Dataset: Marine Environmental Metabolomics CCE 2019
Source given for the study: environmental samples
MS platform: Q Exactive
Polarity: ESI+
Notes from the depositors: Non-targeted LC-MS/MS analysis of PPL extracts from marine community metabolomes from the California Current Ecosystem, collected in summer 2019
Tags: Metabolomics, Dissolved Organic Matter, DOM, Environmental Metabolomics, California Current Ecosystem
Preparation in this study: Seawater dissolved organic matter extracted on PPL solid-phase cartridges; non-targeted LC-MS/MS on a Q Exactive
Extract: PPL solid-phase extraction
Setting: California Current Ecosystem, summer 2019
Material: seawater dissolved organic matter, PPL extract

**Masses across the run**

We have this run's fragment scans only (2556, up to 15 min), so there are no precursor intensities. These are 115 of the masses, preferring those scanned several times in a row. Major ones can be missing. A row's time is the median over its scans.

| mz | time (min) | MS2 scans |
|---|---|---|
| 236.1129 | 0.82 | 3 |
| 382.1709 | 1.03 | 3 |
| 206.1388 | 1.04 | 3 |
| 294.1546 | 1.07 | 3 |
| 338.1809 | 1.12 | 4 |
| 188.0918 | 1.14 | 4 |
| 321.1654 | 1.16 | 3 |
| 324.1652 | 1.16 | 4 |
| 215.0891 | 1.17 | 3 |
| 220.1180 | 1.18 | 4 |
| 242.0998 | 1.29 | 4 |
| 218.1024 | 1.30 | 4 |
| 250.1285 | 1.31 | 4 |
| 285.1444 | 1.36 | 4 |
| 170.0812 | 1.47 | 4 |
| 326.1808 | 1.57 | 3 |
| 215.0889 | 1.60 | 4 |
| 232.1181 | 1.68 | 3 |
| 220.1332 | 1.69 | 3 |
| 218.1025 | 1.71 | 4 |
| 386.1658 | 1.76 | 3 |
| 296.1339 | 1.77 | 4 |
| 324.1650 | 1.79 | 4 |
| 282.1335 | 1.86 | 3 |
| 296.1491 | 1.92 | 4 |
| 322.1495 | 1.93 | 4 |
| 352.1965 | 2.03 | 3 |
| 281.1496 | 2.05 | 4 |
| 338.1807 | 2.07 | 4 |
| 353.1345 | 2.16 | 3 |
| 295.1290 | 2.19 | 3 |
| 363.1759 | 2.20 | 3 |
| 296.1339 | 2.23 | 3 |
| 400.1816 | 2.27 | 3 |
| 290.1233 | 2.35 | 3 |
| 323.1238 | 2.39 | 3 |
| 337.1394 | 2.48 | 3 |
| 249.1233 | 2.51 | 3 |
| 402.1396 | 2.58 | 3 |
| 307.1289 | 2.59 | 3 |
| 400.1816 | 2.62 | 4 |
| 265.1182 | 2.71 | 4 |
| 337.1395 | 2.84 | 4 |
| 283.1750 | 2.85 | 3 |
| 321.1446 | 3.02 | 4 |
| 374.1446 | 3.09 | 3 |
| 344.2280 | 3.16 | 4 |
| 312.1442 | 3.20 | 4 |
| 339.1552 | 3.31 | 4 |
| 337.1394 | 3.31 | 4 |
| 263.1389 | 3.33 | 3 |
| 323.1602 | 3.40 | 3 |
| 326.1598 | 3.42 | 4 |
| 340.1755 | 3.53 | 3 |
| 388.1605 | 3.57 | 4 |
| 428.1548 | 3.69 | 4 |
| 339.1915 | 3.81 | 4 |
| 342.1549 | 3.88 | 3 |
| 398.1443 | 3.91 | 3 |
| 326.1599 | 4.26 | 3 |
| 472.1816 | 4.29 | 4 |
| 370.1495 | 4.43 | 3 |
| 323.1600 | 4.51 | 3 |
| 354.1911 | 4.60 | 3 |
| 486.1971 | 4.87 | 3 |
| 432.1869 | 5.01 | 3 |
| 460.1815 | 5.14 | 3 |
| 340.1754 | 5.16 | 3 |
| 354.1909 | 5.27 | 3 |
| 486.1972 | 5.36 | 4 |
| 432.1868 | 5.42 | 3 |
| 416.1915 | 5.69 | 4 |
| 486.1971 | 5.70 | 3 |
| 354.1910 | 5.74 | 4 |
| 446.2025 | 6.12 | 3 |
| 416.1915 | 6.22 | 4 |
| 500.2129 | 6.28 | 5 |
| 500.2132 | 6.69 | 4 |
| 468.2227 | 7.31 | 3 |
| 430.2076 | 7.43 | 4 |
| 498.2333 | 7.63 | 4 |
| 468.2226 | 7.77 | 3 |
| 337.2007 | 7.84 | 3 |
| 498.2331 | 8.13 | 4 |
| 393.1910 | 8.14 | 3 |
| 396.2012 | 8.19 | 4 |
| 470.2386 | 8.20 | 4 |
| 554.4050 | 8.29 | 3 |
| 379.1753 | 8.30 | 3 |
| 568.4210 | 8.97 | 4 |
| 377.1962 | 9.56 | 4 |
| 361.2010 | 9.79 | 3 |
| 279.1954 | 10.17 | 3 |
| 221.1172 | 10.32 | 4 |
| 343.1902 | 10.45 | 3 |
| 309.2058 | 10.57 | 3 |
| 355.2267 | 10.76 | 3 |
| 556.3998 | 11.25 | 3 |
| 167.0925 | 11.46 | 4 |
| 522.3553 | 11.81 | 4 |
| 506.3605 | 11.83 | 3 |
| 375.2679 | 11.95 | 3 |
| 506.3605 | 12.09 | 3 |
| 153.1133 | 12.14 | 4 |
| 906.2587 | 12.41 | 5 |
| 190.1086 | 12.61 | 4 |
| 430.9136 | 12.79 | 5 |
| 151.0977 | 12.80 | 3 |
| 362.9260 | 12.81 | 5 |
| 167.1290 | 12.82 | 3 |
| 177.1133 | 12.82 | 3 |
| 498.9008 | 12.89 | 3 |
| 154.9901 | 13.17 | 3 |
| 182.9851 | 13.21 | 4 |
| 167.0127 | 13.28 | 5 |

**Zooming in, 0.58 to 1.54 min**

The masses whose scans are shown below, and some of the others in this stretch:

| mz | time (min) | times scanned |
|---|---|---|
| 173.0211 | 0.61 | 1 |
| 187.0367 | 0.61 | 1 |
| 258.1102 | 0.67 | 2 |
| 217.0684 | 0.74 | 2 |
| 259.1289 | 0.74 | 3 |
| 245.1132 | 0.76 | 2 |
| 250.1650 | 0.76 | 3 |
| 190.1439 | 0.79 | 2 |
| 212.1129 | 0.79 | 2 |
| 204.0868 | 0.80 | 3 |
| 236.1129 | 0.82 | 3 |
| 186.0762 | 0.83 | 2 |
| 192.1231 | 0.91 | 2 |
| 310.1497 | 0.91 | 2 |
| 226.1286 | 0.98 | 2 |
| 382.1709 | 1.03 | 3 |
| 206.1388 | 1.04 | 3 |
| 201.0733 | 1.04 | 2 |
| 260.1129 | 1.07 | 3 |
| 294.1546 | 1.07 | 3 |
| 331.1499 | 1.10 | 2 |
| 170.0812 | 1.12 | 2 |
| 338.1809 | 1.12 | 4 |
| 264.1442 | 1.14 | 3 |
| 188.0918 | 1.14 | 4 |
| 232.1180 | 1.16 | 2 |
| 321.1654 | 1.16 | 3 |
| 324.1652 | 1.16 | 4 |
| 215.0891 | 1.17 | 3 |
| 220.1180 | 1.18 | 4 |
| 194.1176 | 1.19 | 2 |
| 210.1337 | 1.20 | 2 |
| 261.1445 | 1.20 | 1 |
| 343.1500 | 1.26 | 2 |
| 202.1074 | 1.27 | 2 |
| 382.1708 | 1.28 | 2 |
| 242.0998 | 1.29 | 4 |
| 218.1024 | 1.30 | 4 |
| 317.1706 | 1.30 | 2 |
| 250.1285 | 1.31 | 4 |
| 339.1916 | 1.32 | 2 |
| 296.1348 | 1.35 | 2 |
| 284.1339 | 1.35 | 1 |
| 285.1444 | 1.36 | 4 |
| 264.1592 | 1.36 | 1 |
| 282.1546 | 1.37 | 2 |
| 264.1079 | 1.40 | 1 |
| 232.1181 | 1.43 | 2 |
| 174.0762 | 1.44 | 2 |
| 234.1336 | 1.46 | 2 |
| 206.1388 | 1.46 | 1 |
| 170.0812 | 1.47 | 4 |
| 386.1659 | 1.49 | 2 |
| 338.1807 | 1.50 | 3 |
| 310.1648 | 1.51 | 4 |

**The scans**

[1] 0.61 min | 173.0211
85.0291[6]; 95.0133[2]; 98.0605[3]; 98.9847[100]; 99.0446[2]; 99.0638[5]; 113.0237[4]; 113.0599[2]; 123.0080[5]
Best ion formula, uncertain: C3H10O6P+. The call may need more than this one scan. Estimated probability 0.84.
Possible structures for C3H9O6P [M+H]+ (probability): Glycerol 3-phosphate, O=P(O)(O)OCC(O)CO: 0.38; Glycerol 2-phosphate, O=P(O)(O)OC(CO)CO: 0.10; none of these: 0.52
Peaks: 98.9847: H4O4P+ (C3H6O2 lost)

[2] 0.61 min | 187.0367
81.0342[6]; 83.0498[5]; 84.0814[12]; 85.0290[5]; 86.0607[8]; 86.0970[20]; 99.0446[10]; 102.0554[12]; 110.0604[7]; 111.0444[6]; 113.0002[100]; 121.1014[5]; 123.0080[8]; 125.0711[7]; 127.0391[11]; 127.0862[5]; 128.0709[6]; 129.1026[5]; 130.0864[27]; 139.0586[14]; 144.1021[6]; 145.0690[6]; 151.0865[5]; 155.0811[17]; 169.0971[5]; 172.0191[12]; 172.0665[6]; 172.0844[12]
Small ions: 111.0444 C6H7O2+, 110.0604 C6H8NO+, 99.0446 C5H7O2+, 85.0290 C4H5O2+, 83.0498 C5H7O+, 81.0342 C5H5O+.

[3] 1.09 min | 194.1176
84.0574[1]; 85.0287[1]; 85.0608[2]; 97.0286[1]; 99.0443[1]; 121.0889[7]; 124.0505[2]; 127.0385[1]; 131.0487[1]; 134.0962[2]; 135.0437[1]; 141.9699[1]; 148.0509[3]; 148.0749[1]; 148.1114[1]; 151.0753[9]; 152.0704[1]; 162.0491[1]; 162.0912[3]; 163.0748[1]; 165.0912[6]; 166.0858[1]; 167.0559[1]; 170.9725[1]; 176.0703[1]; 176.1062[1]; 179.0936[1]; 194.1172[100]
Ion formula C11H16NO2+; adduct and structure open. Estimated probability 0.99.
Peaks: 85.0287: C4H5O2+ (C7H11N lost); 97.0286: C5H5O2+ (C6H11N lost); 99.0443: C5H7O2+ (C6H9N lost); 121.0889: C8H11N+•; 131.0487: C9H7O+; 134.0962: C9H12N+ (C2H4O2 lost); 135.0437: C8H7O2+ (C3H9N lost); 151.0753: C9H11O2+ (C2H5N lost); 152.0704: C8H10NO2+ (C3H6 lost); 162.0912: C10H12NO+ (CH4O lost); 165.0912: C10H13O2+ (CH3N lost); 166.0858: C9H12NO2+ (C2H4 lost); 194.1172: C11H16NO2+ precursor

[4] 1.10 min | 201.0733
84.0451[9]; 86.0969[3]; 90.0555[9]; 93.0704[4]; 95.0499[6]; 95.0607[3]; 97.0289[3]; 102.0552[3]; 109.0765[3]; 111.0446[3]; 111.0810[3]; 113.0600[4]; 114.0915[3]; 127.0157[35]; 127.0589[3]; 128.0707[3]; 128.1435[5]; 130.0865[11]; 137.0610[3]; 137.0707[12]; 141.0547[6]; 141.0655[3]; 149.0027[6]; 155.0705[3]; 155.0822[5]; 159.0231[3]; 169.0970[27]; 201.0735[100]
Best ion formula, uncertain: C7H14NaO5+.

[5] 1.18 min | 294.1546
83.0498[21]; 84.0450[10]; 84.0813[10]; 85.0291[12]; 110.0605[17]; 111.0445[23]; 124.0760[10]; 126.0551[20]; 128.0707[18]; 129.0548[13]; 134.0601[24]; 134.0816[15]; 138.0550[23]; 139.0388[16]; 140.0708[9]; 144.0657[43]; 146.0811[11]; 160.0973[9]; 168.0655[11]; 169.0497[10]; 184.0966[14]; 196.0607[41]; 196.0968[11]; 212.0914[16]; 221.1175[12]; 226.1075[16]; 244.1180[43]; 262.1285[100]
Likely formula C12H23NO7 ([M+H]+, ion C12H24NO7+). Estimated probability 0.97. Likely class: Organooxygen compounds.
Peaks: 83.0498: C5H7O+; 84.0450: C4H6NO+; 84.0813: C5H10N+; 85.0291: C4H5O2+; 110.0605: C6H8NO+; 111.0445: C6H7O2+; 124.0760: C7H10NO+; 126.0551: C6H8NO2+; 128.0707: C6H10NO2+ (C6H14O5 lost); 129.0548: C6H9O3+ (C6H15NO4 lost); 134.0601: C8H8NO+; 134.0816: C5H12NO3+ (C7H12O4 lost); 138.0550: C7H8NO2+; 139.0388: C7H7O3+; 140.0708: C7H10NO2+; 144.0657: C6H10NO3+ (C6H14O4 lost); 146.0811: C6H12NO3+ (C6H12O4 lost); 160.0973: C7H14NO3+ (C5H10O4 lost); 184.0966: C9H14NO3+; 196.0607: C9H10NO4+; 196.0968: C10H14NO3+; 212.0914: C10H14NO4+; 226.1075: C11H16NO4+; 244.1180: C11H18NO5+; 262.1285: C11H20NO6+ (CH4O lost)

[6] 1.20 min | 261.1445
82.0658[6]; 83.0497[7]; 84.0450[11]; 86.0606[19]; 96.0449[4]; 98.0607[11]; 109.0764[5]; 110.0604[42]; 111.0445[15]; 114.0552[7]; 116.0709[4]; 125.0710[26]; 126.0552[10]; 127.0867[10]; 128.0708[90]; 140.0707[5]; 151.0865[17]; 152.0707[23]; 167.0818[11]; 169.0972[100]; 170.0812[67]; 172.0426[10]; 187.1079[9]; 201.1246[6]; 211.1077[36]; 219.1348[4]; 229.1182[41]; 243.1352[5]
Likely formula C11H20N2O5 ([M+H]+, ion C11H21N2O5+). Estimated probability 0.98.
Peaks: 82.0658: C5H8N+ (C6H13NO5 lost); 83.0497: C5H7O+ (C6H14N2O4 lost); 84.0450: C4H6NO+ (C7H15NO4 lost); 86.0606: C4H8NO+ (C7H13NO4 lost); 98.0607: C5H8NO+ (C6H13NO4 lost); 109.0764: C6H9N2+ (C5H12O5 lost); 110.0604: C6H8NO+ (C5H13NO4 lost); 111.0445: C6H7O2+ (C5H14N2O3 lost); 114.0552: C5H8NO2+ (C6H13NO3 lost); 116.0709: C5H10NO2+ (C6H11NO3 lost); 125.0710: C6H9N2O+ (C5H12O4 lost); 126.0552: C6H8NO2+ (C5H13NO3 lost); 127.0867: C6H11N2O+ (C5H10O4 lost); 128.0708: C6H10NO2+ (C5H11NO3 lost); 140.0707: C7H10NO2+ (C4H11NO3 lost); 151.0865: C8H11N2O+; 152.0707: C8H10NO2+; 167.0818: C8H11N2O2+; 169.0972: C8H13N2O2+ (C3H8O3 lost); 170.0812: C8H12NO3+ (C3H9NO2 lost); 187.1079: C8H15N2O3+ (C3H6O2 lost); 201.1246: C9H17N2O3+ (C2H4O2 lost); 211.1077: C10H15N2O3+; 229.1182: C10H17N2O4+ (CH4O lost); 243.1352: C11H19N2O4+ (H2O lost)

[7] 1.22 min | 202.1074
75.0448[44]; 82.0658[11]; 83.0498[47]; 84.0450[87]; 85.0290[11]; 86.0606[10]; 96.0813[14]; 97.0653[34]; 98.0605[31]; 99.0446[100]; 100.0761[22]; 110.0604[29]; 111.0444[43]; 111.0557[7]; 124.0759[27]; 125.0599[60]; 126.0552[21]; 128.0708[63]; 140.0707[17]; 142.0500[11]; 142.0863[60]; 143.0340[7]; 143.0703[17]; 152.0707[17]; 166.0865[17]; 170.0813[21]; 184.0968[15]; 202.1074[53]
Ion formula C9H16NO4+; adduct and structure open. Estimated probability 1.00.
Peaks: 75.0448: C3H7O2+ (C6H9NO2 lost); 82.0658: C5H8N+ (C4H8O4 lost); 83.0498: C5H7O+ (C4H9NO3 lost); 84.0450: C4H6NO+ (C5H10O3 lost); 85.0290: C4H5O2+ (C5H11NO2 lost); 86.0606: C4H8NO+ (C5H8O3 lost); 96.0813: C6H10N+ (C3H6O4 lost); 97.0653: C6H9O+ (C3H7NO3 lost); 98.0605: C5H8NO+ (C4H8O3 lost); 99.0446: C5H7O2+ (C4H9NO2 lost); 100.0761: C5H10NO+ (C4H6O3 lost); 110.0604: C6H8NO+ (C3H8O3 lost); 111.0444: C6H7O2+ (C3H9NO2 lost); 124.0759: C7H10NO+ (C2H6O3 lost); 125.0599: C7H9O2+ (C2H7NO2 lost); 126.0552: C6H8NO2+ (C3H8O2 lost); 128.0708: C6H10NO2+ (C3H6O2 lost); 140.0707: C7H10NO2+ (C2H6O2 lost); 142.0500: C6H8NO3+ (C3H8O lost); 142.0863: C7H12NO2+ (C2H4O2 lost); 143.0340: C6H7O4+ (C3H9N lost); 143.0703: C7H11O3+ (C2H5NO lost); 152.0707: C8H10NO2+; 166.0865: C9H12NO2+ (2 H2O lost); 170.0813: C8H12NO3+ (CH4O lost); 184.0968: C9H14NO3+ (H2O lost); 202.1074: C9H16NO4+ precursor

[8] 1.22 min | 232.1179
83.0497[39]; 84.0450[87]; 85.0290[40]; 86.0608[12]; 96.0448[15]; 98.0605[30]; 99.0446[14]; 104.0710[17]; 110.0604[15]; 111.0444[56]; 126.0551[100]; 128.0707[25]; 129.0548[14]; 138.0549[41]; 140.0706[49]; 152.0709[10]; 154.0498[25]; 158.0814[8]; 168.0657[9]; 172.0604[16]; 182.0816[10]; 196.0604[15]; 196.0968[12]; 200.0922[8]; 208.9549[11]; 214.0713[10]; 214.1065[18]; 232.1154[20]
Ion formula C10H18NO5+; adduct and structure open. Estimated probability 1.00.
Peaks: 83.0497: C5H7O+ (C5H11NO4 lost); 84.0450: C4H6NO+ (C6H12O4 lost); 85.0290: C4H5O2+ (C6H13NO3 lost); 86.0608: C4H8NO+ (C6H10O4 lost); 96.0448: C5H6NO+ (C5H12O4 lost); 98.0605: C5H8NO+ (C5H10O4 lost); 99.0446: C5H7O2+ (C5H11NO3 lost); 104.0710: C4H10NO2+ (C6H8O3 lost); 110.0604: C6H8NO+ (C4H10O4 lost); 111.0444: C6H7O2+ (C4H11NO3 lost); 126.0551: C6H8NO2+ (C4H10O3 lost); 128.0707: C6H10NO2+ (C4H8O3 lost); 129.0548: C6H9O3+ (C4H9NO2 lost); 138.0549: C7H8NO2+; 140.0706: C7H10NO2+ (C3H8O3 lost); 152.0709: C8H10NO2+; 154.0498: C7H8NO3+; 158.0814: C7H12NO3+ (C3H6O2 lost); 168.0657: C8H10NO3+; 172.0604: C7H10NO4+ (C3H8O lost); 182.0816: C9H12NO3+; 196.0968: C10H14NO3+ (2 H2O lost); 200.0922: C9H14NO4+ (CH4O lost)

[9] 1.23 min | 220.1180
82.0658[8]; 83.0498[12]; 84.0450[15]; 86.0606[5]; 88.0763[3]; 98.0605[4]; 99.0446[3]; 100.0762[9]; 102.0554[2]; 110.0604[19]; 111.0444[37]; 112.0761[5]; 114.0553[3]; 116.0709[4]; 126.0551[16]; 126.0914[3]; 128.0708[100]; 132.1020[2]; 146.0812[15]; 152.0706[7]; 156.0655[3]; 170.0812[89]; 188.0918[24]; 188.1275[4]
Ion formula C9H18NO5+; adduct and structure open. Estimated probability 1.00. Likely class: Organooxygen compounds.
Peaks: 82.0658: C5H8N+ (C4H10O5 lost); 83.0498: C5H7O+ (C4H11NO4 lost); 84.0450: C4H6NO+ (C5H12O4 lost); 86.0606: C4H8NO+ (C5H10O4 lost); 100.0762: C5H10NO+ (C4H8O4 lost); 110.0604: C6H8NO+; 111.0444: C6H7O2+; 112.0761: C6H10NO+ (C3H8O4 lost); 126.0551: C6H8NO2+; 128.0708: C6H10NO2+ (C3H8O3 lost); 146.0812: C6H12NO3+ (C3H6O2 lost); 152.0706: C8H10NO2+; 170.0812: C8H12NO3+; 188.0918: C8H14NO4+ (CH4O lost)

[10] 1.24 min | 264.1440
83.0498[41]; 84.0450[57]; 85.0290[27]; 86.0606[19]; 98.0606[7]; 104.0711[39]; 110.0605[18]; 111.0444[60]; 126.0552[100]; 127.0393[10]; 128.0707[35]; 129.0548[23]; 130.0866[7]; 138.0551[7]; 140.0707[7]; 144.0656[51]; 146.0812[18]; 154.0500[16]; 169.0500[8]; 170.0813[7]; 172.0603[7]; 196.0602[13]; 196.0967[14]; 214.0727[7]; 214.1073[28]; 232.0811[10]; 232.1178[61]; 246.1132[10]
Likely formula C11H21NO6 ([M+H]+, ion C11H22NO6+). Estimated probability 0.98. Likely class: Organooxygen compounds.
Peaks: 83.0498: C5H7O+ (C6H15NO5 lost); 84.0450: C4H6NO+ (C7H16O5 lost); 85.0290: C4H5O2+ (C7H17NO4 lost); 86.0606: C4H8NO+ (C7H14O5 lost); 98.0606: C5H8NO+ (C6H14O5 lost); 104.0711: C4H10NO2+ (C7H12O4 lost); 110.0605: C6H8NO+; 111.0444: C6H7O2+; 126.0552: C6H8NO2+; 127.0393: C6H7O3+; 128.0707: C6H10NO2+ (C5H12O4 lost); 129.0548: C6H9O3+ (C5H13NO3 lost); 130.0866: C6H12NO2+ (C5H10O4 lost); 138.0551: C7H8NO2+; 140.0707: C7H10NO2+; 144.0656: C6H10NO3+ (C5H12O3 lost); 146.0812: C6H12NO3+ (C5H10O3 lost); 169.0500: C8H9O4+; 170.0813: C8H12NO3+; 196.0967: C10H14NO3+; 214.1073: C10H16NO4+; 232.1178: C10H18NO5+ (CH4O lost)

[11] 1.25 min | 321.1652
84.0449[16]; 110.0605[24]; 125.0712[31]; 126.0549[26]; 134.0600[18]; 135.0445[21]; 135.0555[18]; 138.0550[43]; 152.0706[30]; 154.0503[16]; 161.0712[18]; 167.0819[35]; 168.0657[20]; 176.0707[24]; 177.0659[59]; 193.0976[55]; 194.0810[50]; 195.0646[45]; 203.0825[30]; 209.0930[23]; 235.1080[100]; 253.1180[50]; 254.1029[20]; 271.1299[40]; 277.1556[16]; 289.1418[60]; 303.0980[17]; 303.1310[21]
Likely formula C13H24N2O7 ([M+H]+, ion C13H25N2O7+). Estimated probability 0.91.
Peaks: 84.0449: C4H6NO+; 110.0605: C6H8NO+; 125.0712: C6H9N2O+ (C7H16O6 lost); 126.0549: C6H8NO2+ (C7H17NO5 lost); 134.0600: C8H8NO+; 135.0445: C8H7O2+; 135.0555: C7H7N2O+; 138.0550: C7H8NO2+; 152.0706: C8H10NO2+; 154.0503: C7H8NO3+; 161.0712: C9H9N2O+; 167.0819: C8H11N2O2+; 168.0657: C8H10NO3+; 176.0707: C10H10NO2+; 193.0976: C10H13N2O2+; 194.0810: C10H12NO3+; 203.0825: C11H11N2O2+; 209.0930: C10H13N2O3+; 235.1080: C12H15N2O3+; 254.1029: C12H16NO5+; 271.1299: C12H19N2O5+

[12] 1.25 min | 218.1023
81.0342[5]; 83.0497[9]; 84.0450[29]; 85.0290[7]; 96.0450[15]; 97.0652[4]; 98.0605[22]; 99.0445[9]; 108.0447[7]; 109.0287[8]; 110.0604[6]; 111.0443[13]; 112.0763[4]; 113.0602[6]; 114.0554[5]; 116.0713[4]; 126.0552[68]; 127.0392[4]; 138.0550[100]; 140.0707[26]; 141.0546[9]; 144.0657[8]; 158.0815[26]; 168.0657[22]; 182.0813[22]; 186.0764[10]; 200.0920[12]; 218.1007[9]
Ion formula C9H16NO5+; adduct and structure open. Estimated probability 1.00.
Peaks: 81.0342: C5H5O+ (C4H11NO4 lost); 83.0497: C5H7O+ (C4H9NO4 lost); 84.0450: C4H6NO+ (C5H10O4 lost); 85.0290: C4H5O2+ (C5H11NO3 lost); 96.0450: C5H6NO+ (C4H10O4 lost); 97.0652: C6H9O+ (C3H7NO4 lost); 98.0605: C5H8NO+ (C4H8O4 lost); 99.0445: C5H7O2+ (C4H9NO3 lost); 108.0447: C6H6NO+; 109.0287: C6H5O2+; 110.0604: C6H8NO+ (C3H8O4 lost); 111.0443: C6H7O2+ (C3H9NO3 lost); 112.0763: C6H10NO+ (C3H6O4 lost); 113.0602: C6H9O2+ (C3H7NO3 lost); 114.0554: C5H8NO2+ (C4H8O3 lost); 116.0713: C5H10NO2+ (C4H6O3 lost); 126.0552: C6H8NO2+ (C3H8O3 lost); 127.0392: C6H7O3+ (C3H9NO2 lost); 138.0550: C7H8NO2+; 140.0707: C7H10NO2+ (C2H6O3 lost); 141.0546: C7H9O3+ (C2H7NO2 lost); 144.0657: C6H10NO3+ (C3H6O2 lost); 158.0815: C7H12NO3+ (C2H4O2 lost); 168.0657: C8H10NO3+; 182.0813: C9H12NO3+ (2 H2O lost); 186.0764: C8H12NO4+ (CH4O lost); 200.0920: C9H14NO4+ (H2O lost); 218.1007: C9H16NO5+ precursor

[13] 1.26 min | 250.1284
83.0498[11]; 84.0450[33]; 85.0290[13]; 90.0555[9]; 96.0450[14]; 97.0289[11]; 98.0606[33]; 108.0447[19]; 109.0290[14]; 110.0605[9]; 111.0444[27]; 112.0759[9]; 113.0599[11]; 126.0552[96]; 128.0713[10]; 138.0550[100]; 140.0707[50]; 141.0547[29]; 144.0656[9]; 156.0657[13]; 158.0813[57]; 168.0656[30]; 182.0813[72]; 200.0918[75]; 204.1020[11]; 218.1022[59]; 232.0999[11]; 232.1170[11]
Likely formula C10H19NO6 ([M+H]+, ion C10H20NO6+). Estimated probability 0.98. Likely class: Organooxygen compounds.
Peaks: 83.0498: C5H7O+ (C5H13NO5 lost); 84.0450: C4H6NO+ (C6H14O5 lost); 85.0290: C4H5O2+ (C6H15NO4 lost); 90.0555: C3H8NO2+ (C7H12O4 lost); 96.0450: C5H6NO+; 97.0289: C5H5O2+; 98.0606: C5H8NO+ (C5H12O5 lost); 108.0447: C6H6NO+; 109.0290: C6H5O2+; 110.0605: C6H8NO+; 111.0444: C6H7O2+; 112.0759: C6H10NO+ (C4H10O5 lost); 113.0599: C6H9O2+ (C4H11NO4 lost); 126.0552: C6H8NO2+; 128.0713: C6H10NO2+ (C4H10O4 lost); 138.0550: C7H8NO2+; 140.0707: C7H10NO2+; 141.0547: C7H9O3+; 144.0656: C6H10NO3+ (C4H10O3 lost); 156.0657: C7H10NO3+; 158.0813: C7H12NO3+ (C3H8O3 lost); 168.0656: C8H10NO3+; 182.0813: C9H12NO3+; 200.0918: C9H14NO4+; 218.1022: C9H16NO5+ (CH4O lost)

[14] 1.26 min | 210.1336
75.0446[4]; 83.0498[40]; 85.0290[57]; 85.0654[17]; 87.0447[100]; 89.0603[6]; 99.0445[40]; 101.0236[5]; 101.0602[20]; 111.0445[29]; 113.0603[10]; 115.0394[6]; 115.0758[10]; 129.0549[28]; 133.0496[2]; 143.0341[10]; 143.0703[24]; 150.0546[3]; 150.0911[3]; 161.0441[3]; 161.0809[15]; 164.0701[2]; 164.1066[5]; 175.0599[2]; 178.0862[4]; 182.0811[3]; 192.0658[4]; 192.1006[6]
Ion formula C8H20NO5+; adduct and structure open. Estimated probability 1.00. Likely class: Organooxygen compounds.
Peaks: 75.0446: C3H7O2+ (C5H13NO3 lost); 83.0498: C5H7O+; 85.0290: C4H5O2+; 85.0654: C5H9O+; 87.0447: C4H7O2+; 89.0603: C4H9O2+ (C4H11NO3 lost); 99.0445: C5H7O2+; 101.0236: C4H5O3+; 101.0602: C5H9O2+; 111.0445: C6H7O2+; 113.0603: C6H9O2+; 115.0394: C5H7O3+; 115.0758: C6H11O2+; 129.0549: C6H9O3+; 143.0703: C7H11O3+; 161.0809: C7H13O4+

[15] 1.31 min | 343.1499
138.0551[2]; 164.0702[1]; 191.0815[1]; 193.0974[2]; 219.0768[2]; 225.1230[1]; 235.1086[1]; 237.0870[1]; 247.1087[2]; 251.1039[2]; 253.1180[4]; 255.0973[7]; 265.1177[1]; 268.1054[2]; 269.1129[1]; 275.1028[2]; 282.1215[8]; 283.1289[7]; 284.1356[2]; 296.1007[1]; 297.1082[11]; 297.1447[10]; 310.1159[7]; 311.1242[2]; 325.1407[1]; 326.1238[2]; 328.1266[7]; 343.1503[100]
Likely formula C15H22N2O7 ([M+H]+, ion C15H23N2O7+). Estimated probability 0.99. Likely class: Carboxylic acids and derivatives.
Peaks: 138.0551: C7H8NO2+; 164.0702: C9H10NO2+ (C6H13NO5 lost); 191.0815: C10H11N2O2+ (C5H12O5 lost); 193.0974: C10H13N2O2+ (C5H10O5 lost); 235.1086: C12H15N2O3+ (C3H8O4 lost); 237.0870: C11H13N2O4+ (C4H10O3 lost); 247.1087: C13H15N2O3+; 251.1039: C12H15N2O4+ (C3H8O3 lost); 253.1180: C12H17N2O4+ (C3H6O3 lost); 255.0973: C11H15N2O5+ (C4H8O2 lost); 268.1054: C12H16N2O5+•; 275.1028: C14H15N2O4+; 282.1215: C13H18N2O5+•; 283.1289: C13H19N2O5+ (C2H4O2 lost); 297.1082: C13H17N2O6+ (C2H6O lost); 297.1447: C14H21N2O5+ (CH2O2 lost); 310.1159: C14H18N2O6+•; 311.1242: C14H19N2O6+ (CH4O lost); 325.1407: C15H21N2O6+ (H2O lost); 326.1238: C15H20NO7+ (NH3 lost); 328.1266: C14H20N2O7+•; 343.1503: C15H23N2O7+ precursor

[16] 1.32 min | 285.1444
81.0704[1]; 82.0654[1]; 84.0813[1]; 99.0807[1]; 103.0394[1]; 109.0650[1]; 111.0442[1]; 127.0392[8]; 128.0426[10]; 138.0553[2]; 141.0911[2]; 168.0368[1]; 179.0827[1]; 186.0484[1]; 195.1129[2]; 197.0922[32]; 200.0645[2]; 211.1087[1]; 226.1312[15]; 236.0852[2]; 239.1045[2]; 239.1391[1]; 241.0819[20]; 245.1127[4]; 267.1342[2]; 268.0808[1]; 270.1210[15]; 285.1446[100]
Tentative: Palythene (C13H20N2O5, [M+H]+), CC=CNC1=C(OC)C(=NCC(=O)O)CC(O)(CO)C1, or a close isomer. Could also be CCC=NC1=C(OC)C(=NCC(=O)O)CC(O)(CO)C1. Belongs to Carboxylic acids and derivatives.
Peaks: 138.0553: C7H8NO2+ (C6H13NO3 lost); 179.0827: C9H11N2O2+ (C4H10O3 lost); 195.1129: C10H15N2O2+ (C3H6O3 lost); 197.0922: C9H13N2O3+ (C4H8O2 lost); 226.1312: C11H18N2O3+•; 241.0819: C10H13N2O5+ (C3H8 lost); 267.1342: C13H19N2O4+ (H2O lost); 270.1210: C12H18N2O5+•; 285.1446: C13H21N2O5+ precursor

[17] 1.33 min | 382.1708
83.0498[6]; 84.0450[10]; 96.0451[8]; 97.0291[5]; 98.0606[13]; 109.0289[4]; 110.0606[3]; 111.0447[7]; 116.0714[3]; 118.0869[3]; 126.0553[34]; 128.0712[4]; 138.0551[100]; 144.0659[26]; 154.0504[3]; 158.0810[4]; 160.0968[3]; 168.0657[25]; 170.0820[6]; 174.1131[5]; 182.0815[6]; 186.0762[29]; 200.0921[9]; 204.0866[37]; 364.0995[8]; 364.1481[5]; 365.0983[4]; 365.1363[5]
Likely formula C15H27NO10 ([M+H]+, ion C15H28NO10+). Estimated probability 0.97. Likely class: Organooxygen compounds.
Peaks: 83.0498: C5H7O+; 84.0450: C4H6NO+; 96.0451: C5H6NO+; 97.0291: C5H5O2+; 98.0606: C5H8NO+; 111.0447: C6H7O2+; 126.0553: C6H8NO2+; 138.0551: C7H8NO2+; 144.0659: C6H10NO3+; 168.0657: C8H10NO3+; 170.0820: C8H12NO3+; 174.1131: C8H16NO3+; 182.0815: C9H12NO3+; 186.0762: C8H12NO4+ (C7H16O6 lost); 200.0921: C9H14NO4+ (C6H14O6 lost); 204.0866: C8H14NO5+ (C7H14O5 lost)

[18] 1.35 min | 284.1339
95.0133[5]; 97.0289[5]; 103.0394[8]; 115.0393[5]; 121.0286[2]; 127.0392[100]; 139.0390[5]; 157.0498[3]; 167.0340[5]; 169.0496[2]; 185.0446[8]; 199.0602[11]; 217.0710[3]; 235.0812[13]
Likely formula C10H18O8 ([M+NH4]+, ion C10H22NO8+). Estimated probability 0.99. Likely class: Organooxygen compounds.
Possible structures for C10H18O8 [M+NH4]+ (probability): COC(=O)C1(OC)CC(O)C(O)C(C(O)CO)O1 (in silico): 0.16; COC1(C(=O)O)CC(O)CC(C(O)C(O)CO)O1: 0.04; none of these: 0.80
Peaks: 95.0133: C5H3O2+; 97.0289: C5H5O2+; 103.0394: C4H7O3+ (C6H15NO5 lost); 115.0393: C5H7O3+; 127.0392: C6H7O3+; 139.0390: C7H7O3+; 167.0340: C8H7O4+; 185.0446: C8H9O5+; 199.0602: C9H11O5+; 235.0812: C9H15O7+

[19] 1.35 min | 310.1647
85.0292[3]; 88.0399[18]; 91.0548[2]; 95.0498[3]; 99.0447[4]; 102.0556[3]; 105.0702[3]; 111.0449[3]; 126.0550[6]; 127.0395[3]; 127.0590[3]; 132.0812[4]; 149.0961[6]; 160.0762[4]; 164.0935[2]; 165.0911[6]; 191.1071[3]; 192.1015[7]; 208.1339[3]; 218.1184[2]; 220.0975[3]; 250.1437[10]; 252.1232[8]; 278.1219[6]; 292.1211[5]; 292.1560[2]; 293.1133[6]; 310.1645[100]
Best ion formula, uncertain: C16H24NO5+. Estimated probability 0.75.
Peaks: 85.0292: C4H5O2+; 88.0399: C3H6NO2+; 91.0548: C7H7+; 95.0498: C6H7O+; 99.0447: C5H7O2+; 102.0556: C4H8NO2+; 105.0702: C8H9+; 111.0449: C6H7O2+ (C10H17NO3 lost); 126.0550: C6H8NO2+ (C10H16O3 lost); 127.0395: C6H7O3+ (C10H17NO2 lost); 132.0812: C9H10N+ (C7H14O5 lost); 149.0961: C10H13O+ (C6H11NO4 lost); 160.0762: C10H10NO+ (C6H14O4 lost); 165.0911: C10H13O2+ (C6H11NO3 lost); 191.1071: C12H15O2+ (C4H9NO3 lost); 192.1015: C11H14NO2+ (C5H10O3 lost); 208.1339: C12H18NO2+ (C4H6O3 lost); 218.1184: C13H16NO2+ (C3H8O3 lost); 220.0975: C12H14NO3+ (C4H10O2 lost); 250.1437: C14H20NO3+ (C2H4O2 lost); 252.1232: C13H18NO4+ (C3H6O lost); 292.1560: C16H22NO4+ (H2O lost); 310.1645: C16H24NO5+ precursor

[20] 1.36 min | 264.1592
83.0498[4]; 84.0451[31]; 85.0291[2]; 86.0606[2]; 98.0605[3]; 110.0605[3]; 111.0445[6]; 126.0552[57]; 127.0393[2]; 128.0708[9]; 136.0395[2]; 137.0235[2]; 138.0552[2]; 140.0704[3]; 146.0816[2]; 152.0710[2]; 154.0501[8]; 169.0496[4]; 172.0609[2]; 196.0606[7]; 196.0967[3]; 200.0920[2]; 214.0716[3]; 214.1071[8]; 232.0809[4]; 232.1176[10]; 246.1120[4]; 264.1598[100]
Ion formula C15H22NO3+; adduct and structure open. Estimated probability 0.97.
Peaks: 83.0498: C5H7O+ (C10H15NO2 lost); 84.0451: C4H6NO+ (C11H16O2 lost); 85.0291: C4H5O2+ (C11H17NO lost); 98.0605: C5H8NO+ (C10H14O2 lost); 110.0605: C6H8NO+ (C9H14O2 lost); 111.0445: C6H7O2+ (C9H15NO lost); 126.0552: C6H8NO2+ (C9H14O lost); 127.0393: C6H7O3+ (C9H15N lost); 128.0708: C6H10NO2+ (C9H12O lost); 138.0552: C7H8NO2+ (C8H14O lost); 140.0704: C7H10NO2+ (C8H12O lost); 146.0816: C6H12NO3+ (C9H10 lost); 154.0501: C7H8NO3+ (C8H14 lost); 196.0967: C10H14NO3+ (C5H8 lost); 264.1598: C15H22NO3+ precursor

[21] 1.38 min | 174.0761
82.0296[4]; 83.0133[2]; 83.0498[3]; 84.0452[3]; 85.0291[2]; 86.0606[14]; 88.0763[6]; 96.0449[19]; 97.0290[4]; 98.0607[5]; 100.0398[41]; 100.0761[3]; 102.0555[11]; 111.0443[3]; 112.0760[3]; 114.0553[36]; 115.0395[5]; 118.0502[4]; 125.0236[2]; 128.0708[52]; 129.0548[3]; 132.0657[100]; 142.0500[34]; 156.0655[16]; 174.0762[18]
Ion formula C7H12NO4+; adduct and structure open. Estimated probability 1.00.
Peaks: 82.0296: C4H4NO+ (C3H8O3 lost); 86.0606: C4H8NO+ (C3H4O3 lost); 88.0763: C4H10NO+ (C3H2O3 lost); 96.0449: C5H6NO+ (C2H6O3 lost); 97.0290: C5H5O2+ (C2H7NO2 lost); 98.0607: C5H8NO+ (C2H4O3 lost); 100.0398: C4H6NO2+ (C3H6O2 lost); 102.0555: C4H8NO2+ (C3H4O2 lost); 114.0553: C5H8NO2+ (C2H4O2 lost); 115.0395: C5H7O3+ (C2H5NO lost); 128.0708: C6H10NO2+ (CH2O2 lost); 132.0657: C5H10NO3+ (C2H2O lost); 142.0500: C6H8NO3+ (CH4O lost); 156.0655: C7H10NO3+ (H2O lost); 174.0762: C7H12NO4+ precursor

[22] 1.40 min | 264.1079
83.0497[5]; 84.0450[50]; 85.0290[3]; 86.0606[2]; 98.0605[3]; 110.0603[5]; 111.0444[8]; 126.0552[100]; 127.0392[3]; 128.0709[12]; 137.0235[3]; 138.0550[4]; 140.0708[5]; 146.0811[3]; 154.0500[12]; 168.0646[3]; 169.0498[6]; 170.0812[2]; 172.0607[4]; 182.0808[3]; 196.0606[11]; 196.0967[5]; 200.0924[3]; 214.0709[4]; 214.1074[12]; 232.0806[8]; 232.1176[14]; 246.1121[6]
Likely formula C10H17NO7 ([M+H]+, ion C10H18NO7+). Estimated probability 0.90.
Peaks: 83.0497: C5H7O+ (C5H11NO6 lost); 84.0450: C4H6NO+ (C6H12O6 lost); 110.0603: C6H8NO+ (C4H10O6 lost); 111.0444: C6H7O2+ (C4H11NO5 lost); 126.0552: C6H8NO2+ (C4H10O5 lost); 128.0709: C6H10NO2+ (C4H8O5 lost); 140.0708: C7H10NO2+ (C3H8O5 lost); 154.0500: C7H8NO3+; 169.0498: C8H9O4+; 196.0606: C9H10NO4+; 214.0709: C9H12NO5+

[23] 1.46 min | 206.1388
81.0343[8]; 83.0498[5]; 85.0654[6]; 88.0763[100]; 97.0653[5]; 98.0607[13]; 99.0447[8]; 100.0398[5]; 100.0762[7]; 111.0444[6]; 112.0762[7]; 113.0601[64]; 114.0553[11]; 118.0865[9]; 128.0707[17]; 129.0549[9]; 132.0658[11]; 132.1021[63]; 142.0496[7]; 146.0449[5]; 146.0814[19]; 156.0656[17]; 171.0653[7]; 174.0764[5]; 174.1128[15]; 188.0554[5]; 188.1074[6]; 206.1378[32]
Ion formula C9H20NO4+; adduct and structure open. Estimated probability 0.98.
Peaks: 81.0343: C5H5O+; 83.0498: C5H7O+; 85.0654: C5H9O+ (C4H11NO3 lost); 88.0763: C4H10NO+ (C5H10O3 lost); 97.0653: C6H9O+; 98.0607: C5H8NO+; 99.0447: C5H7O2+; 100.0398: C4H6NO2+; 100.0762: C5H10NO+ (C4H10O3 lost); 111.0444: C6H7O2+; 112.0762: C6H10NO+; 113.0601: C6H9O2+; 118.0865: C5H12NO2+ (C4H8O2 lost); 128.0707: C6H10NO2+; 129.0549: C6H9O3+; 132.0658: C5H10NO3+ (C4H10O lost); 132.1021: C6H14NO2+ (C3H6O2 lost); 146.0814: C6H12NO3+ (C3H8O lost); 174.1128: C8H16NO3+ (CH4O lost); 206.1378: C9H20NO4+ precursor

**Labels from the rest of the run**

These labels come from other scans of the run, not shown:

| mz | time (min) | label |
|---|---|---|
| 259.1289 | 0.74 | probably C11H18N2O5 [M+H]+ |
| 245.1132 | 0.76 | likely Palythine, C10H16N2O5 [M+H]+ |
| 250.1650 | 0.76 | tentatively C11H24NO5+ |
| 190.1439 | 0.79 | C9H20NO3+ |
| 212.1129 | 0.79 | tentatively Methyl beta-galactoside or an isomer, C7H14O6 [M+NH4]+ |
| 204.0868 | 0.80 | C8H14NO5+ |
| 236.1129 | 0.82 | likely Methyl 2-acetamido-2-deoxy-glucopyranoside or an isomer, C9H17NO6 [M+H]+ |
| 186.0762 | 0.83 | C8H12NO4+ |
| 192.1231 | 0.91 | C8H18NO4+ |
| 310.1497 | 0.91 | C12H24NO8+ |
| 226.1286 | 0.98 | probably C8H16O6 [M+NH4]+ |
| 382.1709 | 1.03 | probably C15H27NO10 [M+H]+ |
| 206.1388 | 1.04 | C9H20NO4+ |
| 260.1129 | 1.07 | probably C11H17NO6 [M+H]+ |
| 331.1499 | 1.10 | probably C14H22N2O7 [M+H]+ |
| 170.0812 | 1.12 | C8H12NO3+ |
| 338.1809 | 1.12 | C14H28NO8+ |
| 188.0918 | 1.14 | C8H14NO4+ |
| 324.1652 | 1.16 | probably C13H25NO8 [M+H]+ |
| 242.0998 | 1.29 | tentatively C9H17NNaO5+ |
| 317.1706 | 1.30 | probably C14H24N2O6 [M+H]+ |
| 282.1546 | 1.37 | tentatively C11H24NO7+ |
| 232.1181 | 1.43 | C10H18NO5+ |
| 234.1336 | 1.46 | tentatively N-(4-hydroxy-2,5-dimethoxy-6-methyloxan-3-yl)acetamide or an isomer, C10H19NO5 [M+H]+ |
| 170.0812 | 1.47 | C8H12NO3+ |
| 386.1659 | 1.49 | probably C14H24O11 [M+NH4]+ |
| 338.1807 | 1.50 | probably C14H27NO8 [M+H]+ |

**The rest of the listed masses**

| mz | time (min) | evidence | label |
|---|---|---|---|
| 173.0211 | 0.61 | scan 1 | tentatively C3H10O6P+ |
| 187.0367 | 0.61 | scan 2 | unlabelled |
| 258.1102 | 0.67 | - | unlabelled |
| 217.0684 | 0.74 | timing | probably [M+Na]+ of the molecule that gives 212.1129 (tentatively Methyl beta-galactoside or an isomer) |
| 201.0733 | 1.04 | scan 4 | tentatively C7H14NaO5+ |
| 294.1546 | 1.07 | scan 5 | probably C12H23NO7 [M+H]+ |
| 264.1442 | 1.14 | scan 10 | probably C11H21NO6 [M+H]+ |
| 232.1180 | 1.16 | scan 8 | C10H18NO5+ |
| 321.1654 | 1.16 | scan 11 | probably C13H24N2O7 [M+H]+ |
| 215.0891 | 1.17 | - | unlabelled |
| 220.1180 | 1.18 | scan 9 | C9H18NO5+ |
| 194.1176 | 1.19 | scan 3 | C11H16NO2+ |
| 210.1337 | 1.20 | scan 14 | C8H20NO5+ |
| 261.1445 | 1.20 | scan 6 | probably C11H20N2O5 [M+H]+ |
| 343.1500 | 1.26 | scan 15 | probably C15H22N2O7 [M+H]+ |
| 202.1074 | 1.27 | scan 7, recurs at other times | C9H16NO4+ (perhaps background, or a peak's tail) |
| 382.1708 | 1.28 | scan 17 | probably C15H27NO10 [M+H]+ |
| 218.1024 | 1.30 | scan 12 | C9H16NO5+ |
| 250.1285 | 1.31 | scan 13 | probably C10H19NO6 [M+H]+ |
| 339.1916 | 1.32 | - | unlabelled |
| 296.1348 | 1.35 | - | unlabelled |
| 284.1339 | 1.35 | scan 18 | probably C10H18O8 [M+NH4]+ |
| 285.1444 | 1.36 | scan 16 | tentatively Palythene or an isomer, C13H20N2O5 [M+H]+ |
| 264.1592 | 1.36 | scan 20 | C15H22NO3+ |
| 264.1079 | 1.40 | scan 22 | probably C10H17NO7 [M+H]+ |
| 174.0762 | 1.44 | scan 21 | C7H12NO4+ |
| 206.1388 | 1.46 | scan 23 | C9H20NO4+ |
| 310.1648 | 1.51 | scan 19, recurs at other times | tentatively C16H24NO5+ (perhaps background, or a peak's tail) |

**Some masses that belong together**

- At 0.79 min, 2 masses probably come from one molecule, tentatively Methyl beta-galactoside or an isomer (C7H14O6): 212.1129 [M+NH4]+ and 217.0684 [M+Na]+.